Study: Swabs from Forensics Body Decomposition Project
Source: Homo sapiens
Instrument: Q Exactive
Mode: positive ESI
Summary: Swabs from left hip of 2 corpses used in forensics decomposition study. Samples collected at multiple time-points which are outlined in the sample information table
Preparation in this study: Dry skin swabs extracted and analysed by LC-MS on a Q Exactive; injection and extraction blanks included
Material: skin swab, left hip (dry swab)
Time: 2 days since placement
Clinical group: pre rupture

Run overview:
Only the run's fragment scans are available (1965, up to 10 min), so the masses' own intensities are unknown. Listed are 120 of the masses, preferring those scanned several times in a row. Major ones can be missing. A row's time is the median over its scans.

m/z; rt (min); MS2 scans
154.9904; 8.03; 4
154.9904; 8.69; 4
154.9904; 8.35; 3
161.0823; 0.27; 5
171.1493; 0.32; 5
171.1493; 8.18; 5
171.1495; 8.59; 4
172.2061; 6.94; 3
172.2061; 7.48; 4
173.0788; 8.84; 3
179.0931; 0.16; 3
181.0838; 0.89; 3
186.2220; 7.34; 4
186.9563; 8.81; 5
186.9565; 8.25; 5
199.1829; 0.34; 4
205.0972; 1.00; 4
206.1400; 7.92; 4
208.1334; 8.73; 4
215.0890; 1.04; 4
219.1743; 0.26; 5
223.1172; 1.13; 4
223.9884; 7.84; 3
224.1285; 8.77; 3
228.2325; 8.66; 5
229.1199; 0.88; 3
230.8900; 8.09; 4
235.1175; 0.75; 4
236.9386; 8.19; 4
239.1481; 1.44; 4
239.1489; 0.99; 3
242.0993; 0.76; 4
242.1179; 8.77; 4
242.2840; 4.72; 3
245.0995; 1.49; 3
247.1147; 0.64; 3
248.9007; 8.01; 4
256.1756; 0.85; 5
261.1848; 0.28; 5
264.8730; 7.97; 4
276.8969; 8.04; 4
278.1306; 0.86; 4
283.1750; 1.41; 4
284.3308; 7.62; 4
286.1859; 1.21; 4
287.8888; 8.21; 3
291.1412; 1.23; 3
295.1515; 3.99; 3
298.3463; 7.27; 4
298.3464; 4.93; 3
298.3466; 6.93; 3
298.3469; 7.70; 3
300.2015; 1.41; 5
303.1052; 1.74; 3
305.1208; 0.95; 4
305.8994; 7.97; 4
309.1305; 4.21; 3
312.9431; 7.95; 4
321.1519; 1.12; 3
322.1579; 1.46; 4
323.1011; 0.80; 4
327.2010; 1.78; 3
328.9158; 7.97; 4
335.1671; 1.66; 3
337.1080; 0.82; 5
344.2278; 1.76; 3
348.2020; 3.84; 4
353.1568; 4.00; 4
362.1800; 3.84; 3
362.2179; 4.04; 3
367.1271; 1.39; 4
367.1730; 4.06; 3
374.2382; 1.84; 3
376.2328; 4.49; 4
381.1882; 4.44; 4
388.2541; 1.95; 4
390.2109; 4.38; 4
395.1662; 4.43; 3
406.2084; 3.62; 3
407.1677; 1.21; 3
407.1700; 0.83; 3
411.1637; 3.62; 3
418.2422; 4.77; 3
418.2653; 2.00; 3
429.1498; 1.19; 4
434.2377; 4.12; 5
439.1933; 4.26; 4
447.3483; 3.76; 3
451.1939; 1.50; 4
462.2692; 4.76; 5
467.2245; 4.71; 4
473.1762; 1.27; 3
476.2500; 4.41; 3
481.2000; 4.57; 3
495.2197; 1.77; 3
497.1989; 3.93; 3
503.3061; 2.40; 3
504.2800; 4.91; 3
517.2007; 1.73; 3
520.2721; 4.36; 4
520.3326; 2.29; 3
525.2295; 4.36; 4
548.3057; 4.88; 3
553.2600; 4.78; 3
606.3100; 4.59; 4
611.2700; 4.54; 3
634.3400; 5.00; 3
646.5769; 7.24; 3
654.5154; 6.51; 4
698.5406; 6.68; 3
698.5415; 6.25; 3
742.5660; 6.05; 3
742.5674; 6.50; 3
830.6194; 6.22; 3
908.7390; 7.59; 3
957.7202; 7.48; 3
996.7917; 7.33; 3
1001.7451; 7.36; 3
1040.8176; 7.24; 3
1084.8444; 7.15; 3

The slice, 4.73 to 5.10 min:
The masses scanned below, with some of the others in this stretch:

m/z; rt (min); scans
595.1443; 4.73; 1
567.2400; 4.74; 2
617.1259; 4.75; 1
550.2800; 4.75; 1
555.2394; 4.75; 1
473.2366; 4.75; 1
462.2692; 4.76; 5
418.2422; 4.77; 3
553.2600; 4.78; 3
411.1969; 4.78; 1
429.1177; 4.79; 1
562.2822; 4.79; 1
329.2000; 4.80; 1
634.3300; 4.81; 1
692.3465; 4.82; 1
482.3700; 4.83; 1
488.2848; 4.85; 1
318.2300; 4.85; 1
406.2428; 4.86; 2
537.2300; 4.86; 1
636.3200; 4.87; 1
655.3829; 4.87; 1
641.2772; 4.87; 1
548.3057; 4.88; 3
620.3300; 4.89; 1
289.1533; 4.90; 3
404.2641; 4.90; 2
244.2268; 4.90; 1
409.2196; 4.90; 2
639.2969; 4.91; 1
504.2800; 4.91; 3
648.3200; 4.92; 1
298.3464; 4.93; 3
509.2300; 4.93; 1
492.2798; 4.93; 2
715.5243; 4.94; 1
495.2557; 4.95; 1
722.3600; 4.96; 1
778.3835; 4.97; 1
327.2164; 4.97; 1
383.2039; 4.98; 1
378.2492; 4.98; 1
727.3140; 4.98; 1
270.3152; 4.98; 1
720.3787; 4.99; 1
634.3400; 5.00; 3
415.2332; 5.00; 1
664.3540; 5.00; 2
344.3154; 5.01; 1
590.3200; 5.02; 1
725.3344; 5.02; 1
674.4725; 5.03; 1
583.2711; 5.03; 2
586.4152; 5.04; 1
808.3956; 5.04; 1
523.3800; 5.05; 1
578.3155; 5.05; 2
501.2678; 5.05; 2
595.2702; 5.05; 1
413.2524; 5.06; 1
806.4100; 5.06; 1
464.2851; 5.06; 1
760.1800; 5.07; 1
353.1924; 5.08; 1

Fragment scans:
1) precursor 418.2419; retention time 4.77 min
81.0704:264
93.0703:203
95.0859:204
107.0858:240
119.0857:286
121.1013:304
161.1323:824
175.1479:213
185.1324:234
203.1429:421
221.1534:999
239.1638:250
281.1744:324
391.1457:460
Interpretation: C20H36NO8+; most likely C20H32O8 as [M+NH4]+. No structure assigned. Confidence 0.97.
Peak assignments:
81.0704 C6H9+
93.0703 C7H9+
95.0859 C7H11+
107.0858 C8H11+
119.0857 C9H11+
121.1013 C9H13+
161.1323 C12H17+
175.1479 C13H19+
185.1324 C14H17+
203.1429 C14H19O+
221.1534 C14H21O2+ loss of C6H15NO6
239.1638 C14H23O3+ loss of C6H13NO5
281.1744 C16H25O4+ loss of C4H11NO4

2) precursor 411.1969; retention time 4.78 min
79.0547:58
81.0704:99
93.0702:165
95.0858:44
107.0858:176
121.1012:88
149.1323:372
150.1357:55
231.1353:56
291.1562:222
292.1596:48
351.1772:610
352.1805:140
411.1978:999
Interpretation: C19H32NaO8+; most likely C19H32O8 as [M+Na]+. No structure assigned. Confidence 0.98. Class: Carboxylic acids and derivatives.
Peak assignments:
79.0547 C6H7+
81.0704 C6H9+
93.0702 C7H9+
95.0858 C7H11+
107.0858 C8H11+
121.1012 C9H13+
149.1323 C11H17+
231.1353 C13H20NaO2+ loss of C6H12O6
291.1562 C15H24NaO4+ loss of C4H8O4
351.1772 C17H28NaO6+ loss of C2H4O2
411.1978 C19H32NaO8+ precursor

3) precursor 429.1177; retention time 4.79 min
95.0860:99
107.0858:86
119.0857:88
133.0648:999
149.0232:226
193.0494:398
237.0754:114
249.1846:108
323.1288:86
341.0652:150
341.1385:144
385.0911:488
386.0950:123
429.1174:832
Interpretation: Ion formula probably C22H21O9+. Confidence 0.56.
Peak assignments:
95.0860 C7H11+
107.0858 C8H11+
119.0857 C9H11+
133.0648 C9H9O+
149.0232 C8H5O3+
193.0494 C10H9O4+
237.0754 C12H13O5+ loss of C10H8O4
323.1288 C20H19O4+ loss of C2H2O5
341.0652 C18H13O7+ loss of C4H8O2
341.1385 C20H21O5+ loss of C2O4
385.0911 C20H17O8+ loss of C2H4O
429.1174 C22H21O9+ precursor

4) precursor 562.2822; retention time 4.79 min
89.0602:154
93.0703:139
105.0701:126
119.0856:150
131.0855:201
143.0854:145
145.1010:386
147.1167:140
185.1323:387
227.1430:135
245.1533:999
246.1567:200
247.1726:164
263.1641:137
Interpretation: C26H44NO12+; most likely C26H40O12 as [M+NH4]+. No structure assigned. Confidence 0.98.
Peak assignments:
89.0602 C4H9O2+
93.0703 C7H9+
105.0701 C8H9+
119.0856 C9H11+
131.0855 C10H11+
143.0854 C11H11+
145.1010 C11H13+
147.1167 C11H15+
185.1323 C14H17+
227.1430 C16H19O+
245.1533 C16H21O2+
263.1641 C16H23O3+

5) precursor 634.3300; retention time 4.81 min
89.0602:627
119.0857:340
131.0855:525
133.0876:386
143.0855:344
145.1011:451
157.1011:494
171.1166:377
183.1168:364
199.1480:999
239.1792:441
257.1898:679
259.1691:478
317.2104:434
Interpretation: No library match. Formula: undetermined. Low-mass fragments fit 171.1166 C13H15+, 157.1011 C12H13+, 145.1011 C11H13+, 143.0855 C11H11+, 131.0855 C10H11+, 119.0857 C9H11+, 89.0602 C4H9O2+. Possible markers: 89.0602 (polyethylene glycol unit).

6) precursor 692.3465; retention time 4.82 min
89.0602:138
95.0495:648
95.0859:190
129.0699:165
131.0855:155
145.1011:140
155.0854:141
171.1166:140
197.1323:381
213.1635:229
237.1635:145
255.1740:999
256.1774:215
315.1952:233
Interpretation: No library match. Formula: undetermined. Low-mass fragments fit 171.1166 C13H15+, 155.0854 C12H11+, 145.1011 C11H13+, 131.0855 C10H11+, 129.0699 C10H9+, 95.0859 C7H11+, 95.0495 C6H7O+, 89.0602 C4H9O2+.

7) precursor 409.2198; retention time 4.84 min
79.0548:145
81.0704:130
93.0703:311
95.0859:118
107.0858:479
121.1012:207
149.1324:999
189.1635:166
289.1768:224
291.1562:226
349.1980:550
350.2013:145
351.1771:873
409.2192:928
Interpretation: C20H34NaO7+; most likely C20H34O7 as [M+Na]+. No structure assigned. This scan alone may not settle the call. Confidence 0.89.
Peak assignments:
79.0548 C6H7+
81.0704 C6H9+
93.0703 C7H9+
95.0859 C7H11+
107.0858 C8H11+
121.1012 C9H13+
149.1324 C11H17+
189.1635 C14H21+
289.1768 C16H26NaO3+ loss of C4H8O4
291.1562 C15H24NaO4+ loss of C5H10O3
349.1980 C18H30NaO5+ loss of C2H4O2
351.1771 C17H28NaO6+ loss of C3H6O
409.2192 C20H34NaO7+ precursor

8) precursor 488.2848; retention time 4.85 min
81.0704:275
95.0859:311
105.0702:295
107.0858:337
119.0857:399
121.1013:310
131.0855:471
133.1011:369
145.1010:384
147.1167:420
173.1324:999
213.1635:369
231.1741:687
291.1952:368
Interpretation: C24H42NO9+; most likely C24H38O9 as [M+NH4]+. No structure assigned. Confidence 0.94.
Peak assignments:
81.0704 C6H9+
95.0859 C7H11+
105.0702 C8H9+
107.0858 C8H11+
119.0857 C9H11+
121.1013 C9H13+
131.0855 C10H11+
145.1010 C11H13+
147.1167 C11H15+
173.1324 C13H17+
213.1635 C16H21+
231.1741 C16H23O+
291.1952 C18H27O3+ loss of C6H15NO6

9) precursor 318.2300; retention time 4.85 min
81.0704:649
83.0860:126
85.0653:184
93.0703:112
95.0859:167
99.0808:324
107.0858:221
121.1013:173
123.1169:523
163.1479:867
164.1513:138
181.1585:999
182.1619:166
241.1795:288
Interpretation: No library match. Formula: undetermined. Low-mass fragments fit 123.1169 C9H15+, 107.0858 C8H11+, 99.0808 C6H11O+, 95.0859 C7H11+, 93.0703 C7H9+, 85.0653 C5H9O+, 83.0860 C6H11+, 81.0704 C6H9+.

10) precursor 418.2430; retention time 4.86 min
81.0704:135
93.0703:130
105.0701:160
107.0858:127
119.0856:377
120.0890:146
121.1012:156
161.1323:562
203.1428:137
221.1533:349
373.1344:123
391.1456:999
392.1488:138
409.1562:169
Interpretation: C20H36NO8+; most likely C20H32O8 as [M+NH4]+. No structure assigned. Confidence 0.94.
Peak assignments:
81.0704 C6H9+
93.0703 C7H9+
105.0701 C8H9+
107.0858 C8H11+
119.0856 C9H11+
121.1012 C9H13+
161.1323 C12H17+
203.1428 C14H19O+
221.1533 C14H21O2+ loss of C6H15NO6

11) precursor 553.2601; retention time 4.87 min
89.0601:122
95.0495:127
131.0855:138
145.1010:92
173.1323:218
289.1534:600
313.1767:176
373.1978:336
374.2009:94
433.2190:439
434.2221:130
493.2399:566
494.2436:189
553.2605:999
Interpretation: C26H42NaO11+; most likely C26H42O11 as [M+Na]+. No structure assigned. This scan alone may not settle the call. Confidence 0.84.
Peak assignments:
89.0601 C4H9O2+
95.0495 C6H7O+
131.0855 C10H11+
145.1010 C11H13+
173.1323 C13H17+
313.1767 C18H26NaO3+
373.1978 C20H30NaO5+ loss of C6H12O6
433.2190 C22H34NaO7+ loss of C4H8O4
493.2399 C24H38NaO9+ loss of C2H4O2
553.2605 C26H42NaO11+ precursor

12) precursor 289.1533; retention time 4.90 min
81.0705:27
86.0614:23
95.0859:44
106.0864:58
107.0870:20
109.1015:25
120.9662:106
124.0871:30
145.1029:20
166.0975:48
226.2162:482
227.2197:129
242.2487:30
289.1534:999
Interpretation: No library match. Formula: undetermined. Low-mass fragments fit 166.0975 C8H12N3O+, 124.0871 C6H10N3+, 109.1015 C8H13+, 106.0864 C4H12NO2+, 95.0859 C7H11+, 81.0705 C6H9+.

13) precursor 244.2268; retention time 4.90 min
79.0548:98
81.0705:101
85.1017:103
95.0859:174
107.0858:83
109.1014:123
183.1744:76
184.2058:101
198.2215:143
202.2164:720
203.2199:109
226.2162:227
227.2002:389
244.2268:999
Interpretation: Ion formula C14H30NO2+; adduct and structure open. Confidence 1.00.
Peak assignments:
79.0548 C6H7+
81.0705 C6H9+
85.1017 C6H13+ loss of C8H17NO2
95.0859 C7H11+
107.0858 C8H11+
109.1014 C8H13+
183.1744 C12H23O+ loss of C2H7NO
184.2058 C12H26N+ loss of C2H4O2
198.2215 C13H28N+ loss of CH2O2
202.2164 C12H28NO+ loss of C2H2O
226.2162 C14H28NO+ loss of H2O
227.2002 C14H27O2+ loss of NH3
244.2268 C14H30NO2+ precursor

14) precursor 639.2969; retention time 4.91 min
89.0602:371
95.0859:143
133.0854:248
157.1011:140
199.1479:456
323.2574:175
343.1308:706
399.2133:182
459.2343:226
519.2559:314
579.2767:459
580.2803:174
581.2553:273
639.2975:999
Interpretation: C30H48NaO13+; most likely C30H48O13 as [M+Na]+. No structure assigned. This ion alone may not settle the call. Confidence 0.90.
Peak assignments:
89.0602 C4H9O2+
95.0859 C7H11+
157.1011 C12H13+
199.1479 C15H19+
399.2133 C22H32NaO5+
459.2343 C24H36NaO7+ loss of C6H12O6
519.2559 C26H40NaO9+ loss of C4H8O4
579.2767 C28H44NaO11+ loss of C2H4O2
581.2553 C27H42NaO12+ loss of C3H6O
639.2975 C30H48NaO13+ precursor

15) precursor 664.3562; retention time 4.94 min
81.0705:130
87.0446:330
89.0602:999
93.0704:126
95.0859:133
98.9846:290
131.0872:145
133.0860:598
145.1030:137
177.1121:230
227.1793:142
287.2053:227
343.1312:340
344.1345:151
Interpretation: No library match. Formula: undetermined. Low-mass fragments fit 95.0859 C7H11+, 93.0704 C7H9+, 89.0602 C4H9O2+, 87.0446 C4H7O2+, 81.0705 C6H9+. Possible markers: 89.0602 (polyethylene glycol unit).

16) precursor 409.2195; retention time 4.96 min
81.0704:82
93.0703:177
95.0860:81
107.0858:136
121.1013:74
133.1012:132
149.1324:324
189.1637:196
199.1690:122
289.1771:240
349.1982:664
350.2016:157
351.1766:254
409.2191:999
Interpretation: C20H34NaO7+; most likely C20H34O7 as [M+Na]+. No structure assigned. Confidence 0.96.
Peak assignments:
81.0704 C6H9+
93.0703 C7H9+
95.0860 C7H11+
107.0858 C8H11+
121.1013 C9H13+
149.1324 C11H17+
189.1637 C14H21+
199.1690 C12H23O2+
289.1771 C16H26NaO3+ loss of C4H8O4
349.1982 C18H30NaO5+ loss of C2H4O2
351.1766 C17H28NaO6+ loss of C3H6O
409.2191 C20H34NaO7+ precursor

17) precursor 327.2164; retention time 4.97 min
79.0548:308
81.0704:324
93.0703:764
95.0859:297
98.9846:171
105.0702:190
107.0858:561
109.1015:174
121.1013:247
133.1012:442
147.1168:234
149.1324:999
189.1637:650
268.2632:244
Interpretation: C18H31O5+; most likely C18H30O5 as [M+H]+. No structure assigned. Confidence 0.93. Class: Prenol lipids.
Peak assignments:
79.0548 C6H7+
81.0704 C6H9+
93.0703 C7H9+
95.0859 C7H11+
105.0702 C8H9+
107.0858 C8H11+
109.1015 C8H13+
121.1013 C9H13+
147.1168 C11H15+ loss of C7H16O5
149.1324 C11H17+ loss of C7H14O5
189.1637 C14H21+ loss of C4H10O5

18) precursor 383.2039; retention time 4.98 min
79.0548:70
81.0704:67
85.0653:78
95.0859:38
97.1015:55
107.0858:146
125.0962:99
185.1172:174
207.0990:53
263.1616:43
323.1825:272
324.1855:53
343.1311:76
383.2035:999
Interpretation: C18H32NaO7+; most likely C18H32O7 as [M+Na]+. No structure assigned. Confidence 0.93.
Peak assignments:
79.0548 C6H7+
81.0704 C6H9+
85.0653 C5H9O+
95.0859 C7H11+
97.1015 C7H13+
107.0858 C8H11+
125.0962 C8H13O+
185.1172 C10H17O3+ loss of C8H15NaO4
207.0990 C10H16NaO3+ loss of C8H16O4
263.1616 C14H24NaO3+ loss of C4H8O4
323.1825 C16H28NaO5+ loss of C2H4O2
383.2035 C18H32NaO7+ precursor

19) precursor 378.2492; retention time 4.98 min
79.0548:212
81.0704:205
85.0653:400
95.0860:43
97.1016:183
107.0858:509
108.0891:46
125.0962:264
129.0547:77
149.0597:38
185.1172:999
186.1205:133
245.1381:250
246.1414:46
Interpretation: Comes out with scan 18, and the two masses fit one molecule, C18H32O7, as [M+Na]+ there and [M+NH4]+ here. So this ion is probably C18H36NO7+.
Peak assignments:
79.0548 C6H7+
81.0704 C6H9+
85.0653 C5H9O+
95.0860 C7H11+
97.1016 C7H13+
107.0858 C8H11+
125.0962 C8H13O+
129.0547 C6H9O3+
185.1172 C10H17O3+ loss of C8H19NO4
245.1381 C12H21O5+ loss of C6H15NO2

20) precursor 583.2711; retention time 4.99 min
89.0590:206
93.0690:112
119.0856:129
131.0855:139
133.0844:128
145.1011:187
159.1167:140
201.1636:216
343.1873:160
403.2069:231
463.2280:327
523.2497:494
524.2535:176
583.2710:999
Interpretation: C27H44NaO12+; most likely C27H44O12 as [M+Na]+. No structure assigned. This ion alone may not settle the call. Confidence 0.84.
Peak assignments:
89.0590 C4H9O2+
119.0856 C9H11+
131.0855 C10H11+
145.1011 C11H13+
159.1167 C12H15+
201.1636 C15H21+
343.1873 C19H28NaO4+
523.2497 C25H40NaO10+ loss of C2H4O2
583.2710 C27H44NaO12+ precursor

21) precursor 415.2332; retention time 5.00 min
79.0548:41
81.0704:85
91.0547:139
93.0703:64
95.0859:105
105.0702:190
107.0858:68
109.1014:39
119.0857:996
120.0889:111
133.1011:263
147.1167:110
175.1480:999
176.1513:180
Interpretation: C21H35O8+; most likely C21H34O8 as [M+H]+. No structure assigned. Confidence 0.90.
Peak assignments:
79.0548 C6H7+
81.0704 C6H9+
91.0547 C7H7+
93.0703 C7H9+
95.0859 C7H11+
105.0702 C8H9+
107.0858 C8H11+
119.0857 C9H11+
147.1167 C11H15+
175.1480 C13H19+
Ranked candidates for C21H34O8 [M+H]+:
CC(=O)OC(C)C=CC1=C(C)CC(OC2OC(CO)C(O)C(O)C2O)CC1(C)C (in silico) 0.11
something else 0.89

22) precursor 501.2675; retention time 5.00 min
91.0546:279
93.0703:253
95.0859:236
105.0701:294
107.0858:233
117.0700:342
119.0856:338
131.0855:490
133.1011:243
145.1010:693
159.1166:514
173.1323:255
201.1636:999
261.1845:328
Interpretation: C25H41O10+; most likely C25H40O10 as [M+H]+. No structure assigned. Confidence 0.79.
Peak assignments:
91.0546 C7H7+
93.0703 C7H9+
95.0859 C7H11+
105.0701 C8H9+
107.0858 C8H11+
117.0700 C9H9+
119.0856 C9H11+
131.0855 C10H11+
145.1010 C11H13+
159.1166 C12H15+
173.1323 C13H17+
201.1636 C15H21+
261.1845 C17H25O2+

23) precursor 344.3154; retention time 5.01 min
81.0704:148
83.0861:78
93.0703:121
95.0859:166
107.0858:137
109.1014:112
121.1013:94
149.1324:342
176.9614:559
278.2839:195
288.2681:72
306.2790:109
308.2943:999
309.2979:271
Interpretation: C20H42NO3+; most likely C20H41NO3 as [M+H]+. No structure assigned. Confidence 0.94.
Peak assignments:
81.0704 C6H9+
83.0861 C6H11+
93.0703 C7H9+
95.0859 C7H11+
107.0858 C8H11+
109.1014 C8H13+
121.1013 C9H13+
149.1324 C11H17+
278.2839 C19H36N+
308.2943 C20H38NO+ loss of 2 H2O

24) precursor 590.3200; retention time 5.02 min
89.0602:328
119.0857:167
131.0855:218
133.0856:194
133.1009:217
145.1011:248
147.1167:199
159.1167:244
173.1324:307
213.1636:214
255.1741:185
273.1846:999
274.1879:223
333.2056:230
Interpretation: C28H48NO12+; most likely C28H44O12 as [M+NH4]+. No structure assigned. Confidence 0.97.
Peak assignments:
89.0602 C4H9O2+
119.0857 C9H11+
131.0855 C10H11+
145.1011 C11H13+
147.1167 C11H15+
159.1167 C12H15+
173.1324 C13H17+
213.1636 C16H21+
255.1741 C18H23O+
273.1846 C18H25O2+
333.2056 C20H29O4+

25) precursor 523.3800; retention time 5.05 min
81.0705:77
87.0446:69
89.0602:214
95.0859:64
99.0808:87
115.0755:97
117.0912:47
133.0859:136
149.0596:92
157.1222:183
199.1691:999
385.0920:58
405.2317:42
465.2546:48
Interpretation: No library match. Formula: undetermined. Low-mass fragments fit 115.0755 C6H11O2+, 99.0808 C6H11O+, 95.0859 C7H11+, 89.0602 C4H9O2+, 87.0446 C4H7O2+, 81.0705 C6H9+. Possible markers: 89.0602 (polyethylene glycol unit).

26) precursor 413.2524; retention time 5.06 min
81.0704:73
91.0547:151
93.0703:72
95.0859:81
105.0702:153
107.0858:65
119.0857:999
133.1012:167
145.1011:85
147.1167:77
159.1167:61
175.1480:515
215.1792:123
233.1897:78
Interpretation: C22H37O7+; most likely C22H36O7 as [M+H]+. No structure assigned. Confidence 0.82.
Peak assignments:
81.0704 C6H9+
91.0547 C7H7+
93.0703 C7H9+
95.0859 C7H11+
105.0702 C8H9+
107.0858 C8H11+
119.0857 C9H11+
145.1011 C11H13+
147.1167 C11H15+
159.1167 C12H15+
175.1480 C13H19+
215.1792 C16H23+ loss of C6H14O7
233.1897 C16H25O+ loss of C6H12O6

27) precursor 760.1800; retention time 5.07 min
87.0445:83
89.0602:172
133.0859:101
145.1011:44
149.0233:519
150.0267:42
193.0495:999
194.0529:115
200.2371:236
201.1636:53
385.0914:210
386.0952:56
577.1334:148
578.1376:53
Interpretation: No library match. Formula: undetermined. Low-mass fragments fit 89.0602 C4H9O2+, 87.0445 C4H7O2+. Possible markers: 89.0602 (polyethylene glycol unit).

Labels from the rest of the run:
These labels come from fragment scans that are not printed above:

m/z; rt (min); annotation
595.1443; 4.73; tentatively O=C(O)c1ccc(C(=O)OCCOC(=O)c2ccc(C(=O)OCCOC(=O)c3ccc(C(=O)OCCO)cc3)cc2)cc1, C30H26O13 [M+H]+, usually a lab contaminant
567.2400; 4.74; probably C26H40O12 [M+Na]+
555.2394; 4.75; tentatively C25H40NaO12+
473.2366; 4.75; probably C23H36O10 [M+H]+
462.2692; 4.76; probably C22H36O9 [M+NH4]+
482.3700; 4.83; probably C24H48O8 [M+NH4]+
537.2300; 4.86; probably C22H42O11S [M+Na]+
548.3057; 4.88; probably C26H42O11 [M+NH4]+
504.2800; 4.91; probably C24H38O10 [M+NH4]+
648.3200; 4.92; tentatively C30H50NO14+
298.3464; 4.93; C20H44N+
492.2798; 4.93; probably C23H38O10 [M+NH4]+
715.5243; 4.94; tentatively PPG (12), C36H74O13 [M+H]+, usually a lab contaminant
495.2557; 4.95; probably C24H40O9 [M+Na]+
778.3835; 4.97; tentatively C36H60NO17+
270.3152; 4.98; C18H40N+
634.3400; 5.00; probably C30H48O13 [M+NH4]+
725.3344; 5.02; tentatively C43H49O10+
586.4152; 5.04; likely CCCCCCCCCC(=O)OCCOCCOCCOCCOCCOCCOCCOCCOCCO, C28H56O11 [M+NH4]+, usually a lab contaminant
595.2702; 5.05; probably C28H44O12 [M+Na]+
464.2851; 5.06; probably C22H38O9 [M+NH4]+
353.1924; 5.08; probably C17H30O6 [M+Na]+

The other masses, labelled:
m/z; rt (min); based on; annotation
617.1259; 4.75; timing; probably [M+Na]+ of the molecule that gives 595.1443 (C30H26O13), usually a lab contaminant
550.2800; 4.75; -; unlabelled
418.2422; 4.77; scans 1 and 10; probably C20H32O8 [M+NH4]+
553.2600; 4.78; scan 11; probably C26H42O11 [M+Na]+
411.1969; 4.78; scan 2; probably C19H32O8 [M+Na]+
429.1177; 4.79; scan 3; tentatively C22H21O9+
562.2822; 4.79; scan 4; probably C26H40O12 [M+NH4]+
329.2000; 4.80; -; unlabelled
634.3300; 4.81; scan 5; unlabelled
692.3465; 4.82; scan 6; unlabelled
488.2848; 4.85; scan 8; probably C24H38O9 [M+NH4]+
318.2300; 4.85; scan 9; unlabelled
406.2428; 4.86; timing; probably [M+NH4]+ of the molecule that gives 411.1969 (C19H32O8)
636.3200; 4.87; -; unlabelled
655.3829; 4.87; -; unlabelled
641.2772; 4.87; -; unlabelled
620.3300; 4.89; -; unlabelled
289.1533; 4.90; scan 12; unlabelled
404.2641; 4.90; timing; probably [M+NH4]+ of the molecule that gives 409.2196 (C20H34O7)
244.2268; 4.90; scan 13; C14H30NO2+
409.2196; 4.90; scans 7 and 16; probably C20H34O7 [M+Na]+
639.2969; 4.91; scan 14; probably C30H48O13 [M+Na]+
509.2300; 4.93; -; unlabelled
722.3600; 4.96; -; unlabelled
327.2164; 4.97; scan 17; probably C18H30O5 [M+H]+
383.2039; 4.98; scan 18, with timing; probably [M+Na]+ of the molecule that gives 378.2492 (C18H32O7)
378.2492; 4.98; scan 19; probably C18H32O7 [M+NH4]+
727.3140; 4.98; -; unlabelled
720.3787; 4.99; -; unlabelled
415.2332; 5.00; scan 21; probably C21H34O8 [M+H]+
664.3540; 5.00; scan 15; unlabelled
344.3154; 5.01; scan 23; probably C20H41NO3 [M+H]+
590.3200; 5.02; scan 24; probably C28H44O12 [M+NH4]+
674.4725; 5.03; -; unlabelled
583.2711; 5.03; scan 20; probably C27H44O12 [M+Na]+
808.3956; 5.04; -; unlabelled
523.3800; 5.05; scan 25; unlabelled
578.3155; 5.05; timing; probably [M+NH4]+ of the molecule that gives 583.2711 (C27H44O12)
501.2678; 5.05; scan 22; probably C25H40O10 [M+H]+
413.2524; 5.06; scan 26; probably C22H36O7 [M+H]+
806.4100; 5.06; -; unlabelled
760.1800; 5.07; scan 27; unlabelled

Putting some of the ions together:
- At 4.73 min, 2 masses probably come from one molecule, tentatively O=C(O)c1ccc(C(=O)OCCOC(=O)c2ccc(C(=O)OCCOC(=O)c3ccc(C(=O)OCCO)cc3)cc2)cc1 (C30H26O13), usually a lab contaminant: 595.1443 [M+H]+ and 617.1259 [M+Na]+.
- At 4.78 min, 2 masses probably come from one molecule, C19H32O8: 411.1969 [M+Na]+ and 406.2428 [M+NH4]+.
- At 4.90 min, 2 masses probably come from one molecule, C20H34O7: 409.2196 [M+Na]+ and 404.2641 [M+NH4]+.
- At 4.98 min, 2 masses probably come from one molecule, C18H32O7: 378.2492 [M+NH4]+ and 383.2039 [M+Na]+.
- At 5.03 min, 2 masses probably come from one molecule, C27H44O12: 583.2711 [M+Na]+ and 578.3155 [M+NH4]+.